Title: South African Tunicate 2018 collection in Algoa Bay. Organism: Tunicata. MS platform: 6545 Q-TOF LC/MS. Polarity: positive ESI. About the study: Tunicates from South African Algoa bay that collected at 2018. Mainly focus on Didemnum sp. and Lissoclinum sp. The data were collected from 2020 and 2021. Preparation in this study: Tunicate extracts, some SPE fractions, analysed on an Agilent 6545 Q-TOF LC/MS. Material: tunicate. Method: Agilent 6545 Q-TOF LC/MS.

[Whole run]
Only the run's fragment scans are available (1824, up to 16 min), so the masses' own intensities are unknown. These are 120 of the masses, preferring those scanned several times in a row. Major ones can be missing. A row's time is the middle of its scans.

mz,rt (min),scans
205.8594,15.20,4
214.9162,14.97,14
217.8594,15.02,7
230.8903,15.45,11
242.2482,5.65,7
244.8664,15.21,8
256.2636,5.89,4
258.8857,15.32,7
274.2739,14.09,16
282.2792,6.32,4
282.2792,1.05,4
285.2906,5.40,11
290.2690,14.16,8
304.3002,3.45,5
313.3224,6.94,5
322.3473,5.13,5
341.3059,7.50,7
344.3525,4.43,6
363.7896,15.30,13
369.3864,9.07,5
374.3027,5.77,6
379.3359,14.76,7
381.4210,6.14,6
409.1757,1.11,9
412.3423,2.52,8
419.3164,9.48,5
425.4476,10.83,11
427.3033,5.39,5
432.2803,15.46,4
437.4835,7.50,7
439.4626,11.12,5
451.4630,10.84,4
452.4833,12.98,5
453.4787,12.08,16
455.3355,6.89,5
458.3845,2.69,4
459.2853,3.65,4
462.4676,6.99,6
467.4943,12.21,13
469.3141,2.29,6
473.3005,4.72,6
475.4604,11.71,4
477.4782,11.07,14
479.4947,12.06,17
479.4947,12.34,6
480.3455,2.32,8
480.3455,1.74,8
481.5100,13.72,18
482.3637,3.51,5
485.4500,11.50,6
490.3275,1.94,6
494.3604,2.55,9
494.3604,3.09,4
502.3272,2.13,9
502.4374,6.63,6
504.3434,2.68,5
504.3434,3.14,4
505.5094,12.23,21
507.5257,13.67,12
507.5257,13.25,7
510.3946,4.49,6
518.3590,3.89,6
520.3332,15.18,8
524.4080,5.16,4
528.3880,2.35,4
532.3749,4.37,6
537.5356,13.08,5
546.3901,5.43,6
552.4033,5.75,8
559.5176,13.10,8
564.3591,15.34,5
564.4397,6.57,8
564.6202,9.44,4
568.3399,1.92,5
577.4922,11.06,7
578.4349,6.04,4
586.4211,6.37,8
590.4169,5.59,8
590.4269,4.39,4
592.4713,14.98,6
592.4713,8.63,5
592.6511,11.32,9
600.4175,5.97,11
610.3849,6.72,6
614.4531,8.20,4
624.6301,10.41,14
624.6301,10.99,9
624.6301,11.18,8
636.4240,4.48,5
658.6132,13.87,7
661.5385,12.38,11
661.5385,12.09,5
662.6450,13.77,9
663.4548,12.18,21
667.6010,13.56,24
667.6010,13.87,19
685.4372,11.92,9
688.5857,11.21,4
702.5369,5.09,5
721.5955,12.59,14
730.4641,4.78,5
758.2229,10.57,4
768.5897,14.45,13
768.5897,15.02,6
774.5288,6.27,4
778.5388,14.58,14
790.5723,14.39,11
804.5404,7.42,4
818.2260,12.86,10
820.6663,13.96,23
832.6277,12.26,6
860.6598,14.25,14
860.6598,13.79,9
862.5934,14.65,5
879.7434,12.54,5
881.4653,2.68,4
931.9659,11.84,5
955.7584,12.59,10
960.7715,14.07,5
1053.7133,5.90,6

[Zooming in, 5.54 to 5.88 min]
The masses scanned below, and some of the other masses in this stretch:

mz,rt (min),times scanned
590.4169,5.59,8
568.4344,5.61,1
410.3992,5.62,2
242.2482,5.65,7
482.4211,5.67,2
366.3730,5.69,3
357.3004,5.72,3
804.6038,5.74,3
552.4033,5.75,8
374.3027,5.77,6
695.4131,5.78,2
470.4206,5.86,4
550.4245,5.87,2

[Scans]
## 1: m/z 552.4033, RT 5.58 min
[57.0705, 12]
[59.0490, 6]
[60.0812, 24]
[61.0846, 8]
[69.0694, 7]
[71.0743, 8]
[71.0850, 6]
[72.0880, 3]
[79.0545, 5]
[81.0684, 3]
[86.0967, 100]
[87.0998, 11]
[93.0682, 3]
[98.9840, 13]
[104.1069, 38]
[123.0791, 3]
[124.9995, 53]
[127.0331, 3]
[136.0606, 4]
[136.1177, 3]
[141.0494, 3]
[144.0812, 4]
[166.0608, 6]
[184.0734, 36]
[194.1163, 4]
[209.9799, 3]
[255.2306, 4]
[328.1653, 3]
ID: Lipid: LPC 20:0 (C28H58NO7P, [M+H]+).
Peak assignments: 57.0705: C4H9+; 59.0490: C3H7O+; 60.0812: C3H10N+; 69.0694: C5H9+; 71.0850: C5H11+; 79.0545: C6H7+; 86.0967: C5H12N+; 98.9840: H4O4P+; 104.1069: C5H14NO+; 124.9995: C2H6O4P+

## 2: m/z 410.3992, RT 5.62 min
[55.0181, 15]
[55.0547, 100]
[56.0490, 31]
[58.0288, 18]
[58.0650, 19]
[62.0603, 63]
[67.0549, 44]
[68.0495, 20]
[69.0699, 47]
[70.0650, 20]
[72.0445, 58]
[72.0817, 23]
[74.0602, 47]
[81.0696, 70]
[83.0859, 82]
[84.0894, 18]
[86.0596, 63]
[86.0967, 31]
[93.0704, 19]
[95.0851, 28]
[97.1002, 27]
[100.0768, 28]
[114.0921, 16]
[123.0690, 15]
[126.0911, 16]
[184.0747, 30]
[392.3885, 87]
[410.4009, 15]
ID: Level 3: NAE 24:1 | C26H51NO2 | [M+H]+. Double-bond position and branching are not determined.
Peak assignments: 55.0181: C3H3O+; 55.0547: C4H7+; 56.0490: C3H6N+; 58.0288: C2H4NO+; 58.0650: C3H8N+; 62.0603: C2H8NO+; 67.0549: C5H7+; 68.0495: C4H6N+; 69.0699: C5H9+; 70.0650: C4H8N+; 72.0445: C3H6NO+; 72.0817: C4H10N+; 74.0602: C3H8NO+; 81.0696: C6H9+; 83.0859: C6H11+; 86.0596: C4H8NO+; 93.0704: C7H9+; 95.0851: C7H11+; 97.1002: C7H13+; 114.0921: C6H12NO+; 126.0911: C7H12NO+; 392.3885: C26H50NO+ (H2O lost); 410.4009: precursor

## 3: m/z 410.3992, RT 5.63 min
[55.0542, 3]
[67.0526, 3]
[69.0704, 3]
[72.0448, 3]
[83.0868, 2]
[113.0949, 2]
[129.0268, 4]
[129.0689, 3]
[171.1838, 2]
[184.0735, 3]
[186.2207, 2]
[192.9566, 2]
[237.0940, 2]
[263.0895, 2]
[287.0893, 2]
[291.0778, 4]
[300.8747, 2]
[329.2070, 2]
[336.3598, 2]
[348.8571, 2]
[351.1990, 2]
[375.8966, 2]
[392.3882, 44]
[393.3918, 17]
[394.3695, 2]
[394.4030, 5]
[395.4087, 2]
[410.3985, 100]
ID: Tentatively the lipid NAE 24:1 (C26H51NO2, [M+H]+). Confidence 0.58.
Peak assignments: 55.0542: C4H7+; 69.0704: C5H9+; 72.0448: C3H6NO+; 186.2207: C12H28N+; 392.3882: C26H50NO+ (H2O lost); 394.3695: C25H48NO2+ (CH4 lost); 410.3985: precursor

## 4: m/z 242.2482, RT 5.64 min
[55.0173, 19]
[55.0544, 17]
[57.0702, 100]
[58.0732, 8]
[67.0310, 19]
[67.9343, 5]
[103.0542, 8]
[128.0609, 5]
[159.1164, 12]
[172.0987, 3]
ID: The ion is C15H32NO+. Confidence 0.97.
Peak assignments: 55.0173: C3H3O+; 55.0544: C4H7+ (C11H25NO lost); 57.0702: C4H9+ (C11H23NO lost)

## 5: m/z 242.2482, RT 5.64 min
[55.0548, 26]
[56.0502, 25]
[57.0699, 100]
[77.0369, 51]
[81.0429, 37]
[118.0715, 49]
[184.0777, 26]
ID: The ion is C15H32NO+. Much of the strong signal is not assigned to this ion.

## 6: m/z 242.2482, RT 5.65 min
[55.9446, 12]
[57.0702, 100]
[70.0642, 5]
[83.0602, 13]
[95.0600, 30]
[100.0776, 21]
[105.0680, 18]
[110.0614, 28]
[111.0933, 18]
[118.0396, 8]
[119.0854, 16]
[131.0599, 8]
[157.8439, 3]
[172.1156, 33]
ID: Best ion formula, uncertain: C15H32NO+. Much of the strong signal is not assigned to this ion.

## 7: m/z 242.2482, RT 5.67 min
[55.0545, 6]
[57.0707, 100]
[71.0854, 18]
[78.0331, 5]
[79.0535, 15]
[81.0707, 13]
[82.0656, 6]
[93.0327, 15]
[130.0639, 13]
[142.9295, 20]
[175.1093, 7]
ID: The ion is C15H32NO+. This scan alone may not settle the call. Confidence 0.97.
Peak assignments: 55.0545: C4H7+ (C11H25NO lost); 57.0707: C4H9+ (C11H23NO lost); 71.0854: C5H11+ (C10H21NO lost); 79.0535: C6H7+; 81.0707: C6H9+; 82.0656: C5H8N+

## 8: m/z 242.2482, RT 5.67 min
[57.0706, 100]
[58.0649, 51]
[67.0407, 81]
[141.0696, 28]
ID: The ion is C15H32NO+. Confidence 0.99.
Peak assignments: 57.0706: C4H9+ (C11H23NO lost); 58.0649: C3H8N+ (C12H24O lost)
Possible structures for C15H31NO [M+H]+ (probability): octapinol, CCCC(CCC)CC1CCN(CCO)CC1 (28%); CC(C)COCCCNC1CC(C)CC(C)C1 (3%); something else (69%)

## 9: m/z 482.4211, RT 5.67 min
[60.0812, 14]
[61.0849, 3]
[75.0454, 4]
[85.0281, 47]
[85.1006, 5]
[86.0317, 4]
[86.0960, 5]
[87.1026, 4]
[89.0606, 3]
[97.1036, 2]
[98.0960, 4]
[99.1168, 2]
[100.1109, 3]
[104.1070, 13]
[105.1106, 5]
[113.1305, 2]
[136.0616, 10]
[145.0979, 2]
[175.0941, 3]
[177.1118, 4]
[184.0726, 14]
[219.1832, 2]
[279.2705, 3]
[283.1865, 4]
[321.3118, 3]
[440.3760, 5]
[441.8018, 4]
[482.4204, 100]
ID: The ion is C29H56NO4+. This scan alone may not settle the call. Confidence 0.98.
Peak assignments: 60.0812: C3H10N+; 85.0281: C4H5O2+; 85.1006: C6H13+; 86.0960: C5H12N+; 98.0960: C6H12N+; 99.1168: C7H15+; 104.1070: C5H14NO+; 482.4204: precursor

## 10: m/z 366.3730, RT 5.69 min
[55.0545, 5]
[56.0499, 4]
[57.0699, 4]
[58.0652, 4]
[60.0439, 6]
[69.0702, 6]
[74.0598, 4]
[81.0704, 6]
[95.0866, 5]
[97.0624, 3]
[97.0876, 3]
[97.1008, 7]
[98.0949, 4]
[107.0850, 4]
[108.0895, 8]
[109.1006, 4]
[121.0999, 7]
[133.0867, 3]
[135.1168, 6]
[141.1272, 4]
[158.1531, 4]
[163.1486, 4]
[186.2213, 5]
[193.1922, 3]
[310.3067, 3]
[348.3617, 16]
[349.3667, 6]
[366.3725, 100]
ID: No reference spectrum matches. No confident formula. Losses from the precursor: H2O to 348.3617. Fragments with one fitting formula: 163.1486 C12H19+, 141.1272 C9H17O+, 135.1168 C10H15+, 109.1006 C8H13+, 107.0850 C8H11+, 97.1008 C7H13+, 81.0704 C6H9+, 74.0598 C3H8NO+, 69.0702 C5H9+, 60.0439 C2H6NO+, 58.0652 C3H8N+, 57.0699 C4H9+, 56.0499 C3H6N+, 55.0545 C4H7+.

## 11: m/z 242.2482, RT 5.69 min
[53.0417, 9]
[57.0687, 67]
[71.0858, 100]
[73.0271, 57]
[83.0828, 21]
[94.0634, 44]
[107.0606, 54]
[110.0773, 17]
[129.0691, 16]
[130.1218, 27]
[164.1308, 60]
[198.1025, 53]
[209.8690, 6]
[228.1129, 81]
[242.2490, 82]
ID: C15H32NO+; most likely C15H31NO as [M+H]+. No structure assigned. Much of the strong signal is not assigned to this ion.

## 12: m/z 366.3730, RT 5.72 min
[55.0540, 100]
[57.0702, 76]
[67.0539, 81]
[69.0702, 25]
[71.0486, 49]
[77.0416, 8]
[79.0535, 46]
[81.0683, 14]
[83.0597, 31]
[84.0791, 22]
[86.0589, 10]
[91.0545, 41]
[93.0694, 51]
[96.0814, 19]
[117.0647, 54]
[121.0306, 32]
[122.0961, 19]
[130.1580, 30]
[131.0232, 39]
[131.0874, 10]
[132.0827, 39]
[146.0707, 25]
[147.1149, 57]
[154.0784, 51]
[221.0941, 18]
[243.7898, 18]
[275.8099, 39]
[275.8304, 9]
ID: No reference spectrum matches. Candidate ion formulas, none certain: C24H48NO+ 0.60. If right, neutral C24H47NO, [M+H]+. Under C24H48NO+: assigned ions: 130.1580 C8H20N+, 122.0961 C8H12N+, 96.0814 C6H10N+, 93.0694 C7H9+, 91.0545 C7H7+, 79.0535 C6H7+, 71.0486 C4H7O+, 69.0702 C5H9+, 67.0539 C5H7+, 57.0702 C4H9+, 55.0540 C4H7+.

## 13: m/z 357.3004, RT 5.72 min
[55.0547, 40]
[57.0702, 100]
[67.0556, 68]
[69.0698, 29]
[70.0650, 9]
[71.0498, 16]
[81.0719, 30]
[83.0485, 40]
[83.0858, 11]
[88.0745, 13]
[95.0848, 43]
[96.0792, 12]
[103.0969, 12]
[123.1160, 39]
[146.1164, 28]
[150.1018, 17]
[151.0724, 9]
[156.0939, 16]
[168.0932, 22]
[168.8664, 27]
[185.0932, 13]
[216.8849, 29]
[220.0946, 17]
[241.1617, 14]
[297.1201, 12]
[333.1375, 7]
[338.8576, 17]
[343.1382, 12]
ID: C21H41O4+; most likely C21H40O4 as [M+H]+. No structure assigned.

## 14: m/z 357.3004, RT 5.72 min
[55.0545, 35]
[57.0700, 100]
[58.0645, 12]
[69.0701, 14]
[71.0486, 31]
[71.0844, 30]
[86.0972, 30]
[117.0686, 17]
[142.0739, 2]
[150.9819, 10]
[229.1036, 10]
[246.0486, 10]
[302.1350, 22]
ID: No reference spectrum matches. No confident formula. Fragments with one fitting formula: 69.0701 C5H9+, 58.0645 C3H8N+, 57.0700 C4H9+, 55.0545 C4H7+.

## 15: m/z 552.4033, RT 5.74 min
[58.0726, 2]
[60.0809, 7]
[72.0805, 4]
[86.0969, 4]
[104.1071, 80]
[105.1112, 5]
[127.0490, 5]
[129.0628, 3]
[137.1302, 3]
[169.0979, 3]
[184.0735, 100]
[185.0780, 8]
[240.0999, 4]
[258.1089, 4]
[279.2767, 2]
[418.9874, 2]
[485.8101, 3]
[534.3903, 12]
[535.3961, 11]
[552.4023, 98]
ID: LPC 20:0, C28H58NO7P, [M+H]+; lysophosphatidylcholine by its class-specific fragments. The spectrum gives chain length, not branching or attachment site.
Peak assignments: 60.0809: C3H10N+; 86.0969: C5H12N+; 104.1071: C5H14NO+; 258.1089: C8H21NO6P+; 534.3903: C28H57NO6P+ (H2O lost); 552.4023: precursor

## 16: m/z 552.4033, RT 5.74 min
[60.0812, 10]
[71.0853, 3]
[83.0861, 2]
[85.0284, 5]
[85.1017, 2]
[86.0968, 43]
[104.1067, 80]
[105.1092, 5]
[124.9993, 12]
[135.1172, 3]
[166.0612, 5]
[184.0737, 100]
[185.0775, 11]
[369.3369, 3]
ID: Fragments are those of a lysophosphatidylcholine. Mass fits LPC 20:0, C28H58NO7P, as [M+H]+.
Peak assignments: 60.0812: C3H10N+; 85.0284: C4H5O2+; 86.0968: C5H12N+; 104.1067: C5H14NO+; 124.9993: C2H6O4P+

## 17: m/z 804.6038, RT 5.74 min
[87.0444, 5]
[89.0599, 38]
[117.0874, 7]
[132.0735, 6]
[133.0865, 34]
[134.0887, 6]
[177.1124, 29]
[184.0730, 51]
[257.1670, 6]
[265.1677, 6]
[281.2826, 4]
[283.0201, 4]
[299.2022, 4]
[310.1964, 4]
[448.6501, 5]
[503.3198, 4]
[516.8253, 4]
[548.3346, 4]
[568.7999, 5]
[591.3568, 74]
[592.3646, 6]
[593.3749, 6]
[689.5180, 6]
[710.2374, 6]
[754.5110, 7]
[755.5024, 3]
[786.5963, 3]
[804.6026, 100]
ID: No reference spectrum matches. No confident formula. Fragments with one fitting formula: 133.0865 C6H13O3+, 89.0599 C4H9O2+, 87.0444 C4H7O2+.

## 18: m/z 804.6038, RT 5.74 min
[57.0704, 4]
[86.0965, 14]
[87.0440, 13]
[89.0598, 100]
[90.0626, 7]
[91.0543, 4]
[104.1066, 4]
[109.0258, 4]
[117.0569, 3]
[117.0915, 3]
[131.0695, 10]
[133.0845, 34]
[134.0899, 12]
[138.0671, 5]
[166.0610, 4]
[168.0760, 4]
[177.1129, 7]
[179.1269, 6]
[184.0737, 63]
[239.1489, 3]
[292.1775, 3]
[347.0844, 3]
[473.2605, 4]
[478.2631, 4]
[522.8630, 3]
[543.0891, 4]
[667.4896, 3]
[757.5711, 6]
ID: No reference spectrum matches. No confident formula. Fragments with one fitting formula: 89.0598 C4H9O2+, 87.0440 C4H7O2+, 86.0965 C5H12N+.

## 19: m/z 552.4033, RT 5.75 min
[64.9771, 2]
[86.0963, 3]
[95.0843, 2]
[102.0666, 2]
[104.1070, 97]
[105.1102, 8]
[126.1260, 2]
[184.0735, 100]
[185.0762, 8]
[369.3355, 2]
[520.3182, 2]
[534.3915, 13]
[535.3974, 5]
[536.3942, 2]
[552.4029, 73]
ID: Fragments are those of a lysophosphatidylcholine. Mass fits LPC 20:0, C28H58NO7P, as [M+H]+.
Peak assignments: 104.1070: C5H14NO+; 534.3915: C28H57NO6P+ (H2O lost); 552.4029: precursor

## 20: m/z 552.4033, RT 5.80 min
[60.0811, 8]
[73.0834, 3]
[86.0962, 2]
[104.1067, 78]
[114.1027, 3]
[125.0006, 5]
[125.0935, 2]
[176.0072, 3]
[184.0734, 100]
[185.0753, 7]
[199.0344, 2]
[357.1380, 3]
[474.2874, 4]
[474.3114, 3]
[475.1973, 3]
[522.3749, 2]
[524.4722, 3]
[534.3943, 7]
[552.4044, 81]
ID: Level 3: LPC 20:0 | C28H58NO7P | [M+H]+.
Peak assignments: 60.0811: C3H10N+; 104.1067: C5H14NO+; 125.0006: C2H6O4P+; 552.4044: precursor

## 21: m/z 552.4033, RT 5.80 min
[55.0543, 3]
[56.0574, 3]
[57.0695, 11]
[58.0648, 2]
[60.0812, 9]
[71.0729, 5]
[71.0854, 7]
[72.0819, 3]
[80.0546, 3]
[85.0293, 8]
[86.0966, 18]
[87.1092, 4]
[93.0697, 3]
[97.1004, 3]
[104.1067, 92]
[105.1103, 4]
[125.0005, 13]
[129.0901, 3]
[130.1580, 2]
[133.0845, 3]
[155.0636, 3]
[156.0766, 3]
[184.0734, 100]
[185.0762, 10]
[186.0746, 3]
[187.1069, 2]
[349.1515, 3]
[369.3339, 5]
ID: Level 3: LPC 20:0 | C28H58NO7P | [M+H]+. The spectrum gives chain length, not branching or attachment site.
Peak assignments: 57.0695: C4H9+; 60.0812: C3H10N+; 71.0854: C5H11+; 85.0293: C4H5O2+; 86.0966: C5H12N+; 104.1067: C5H14NO+; 125.0005: C2H6O4P+

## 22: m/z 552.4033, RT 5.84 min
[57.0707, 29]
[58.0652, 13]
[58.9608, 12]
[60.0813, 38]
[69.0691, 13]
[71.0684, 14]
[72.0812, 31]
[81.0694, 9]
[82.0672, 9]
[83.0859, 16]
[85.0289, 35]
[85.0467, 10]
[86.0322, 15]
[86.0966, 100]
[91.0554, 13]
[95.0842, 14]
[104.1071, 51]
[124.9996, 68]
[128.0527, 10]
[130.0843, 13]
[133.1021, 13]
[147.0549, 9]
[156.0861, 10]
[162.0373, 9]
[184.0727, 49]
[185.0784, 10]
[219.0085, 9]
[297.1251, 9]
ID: [M+H]+ of LPC 20:0, C28H58NO7P (rule-based lipid annotation).
Peak assignments: 57.0707: C4H9+; 58.0652: C3H8N+; 60.0813: C3H10N+; 69.0691: C5H9+; 72.0812: C4H10N+; 81.0694: C6H9+; 83.0859: C6H11+; 85.0289: C4H5O2+; 86.0966: C5H12N+; 104.1071: C5H14NO+; 124.9996: C2H6O4P+; 297.1251: C15H22O4P+

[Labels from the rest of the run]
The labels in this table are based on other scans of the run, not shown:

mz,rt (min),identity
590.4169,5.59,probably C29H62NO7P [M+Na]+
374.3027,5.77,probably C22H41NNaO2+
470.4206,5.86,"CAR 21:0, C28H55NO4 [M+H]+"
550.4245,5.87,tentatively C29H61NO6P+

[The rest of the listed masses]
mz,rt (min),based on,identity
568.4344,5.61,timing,probably [M+H]+ of the molecule that gives 590.4169 (C29H62NO7P)
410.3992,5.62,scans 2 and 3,"NAE 24:1, C26H51NO2 [M+H]+"
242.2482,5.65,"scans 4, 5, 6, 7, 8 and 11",probably C15H31NO [M+H]+ (the spectrum may be mixed)
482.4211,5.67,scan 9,probably C29H56NO4+
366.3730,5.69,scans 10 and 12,unassigned
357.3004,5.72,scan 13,probably C21H40O4 [M+H]+
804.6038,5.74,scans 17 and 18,unassigned
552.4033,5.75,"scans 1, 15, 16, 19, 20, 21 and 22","LPC 20:0, C28H58NO7P [M+H]+"
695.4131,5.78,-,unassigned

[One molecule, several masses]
- At 5.59 min, 2 masses probably come from one molecule, C29H62NO7P: 590.4169 [M+Na]+ and 568.4344 [M+H]+.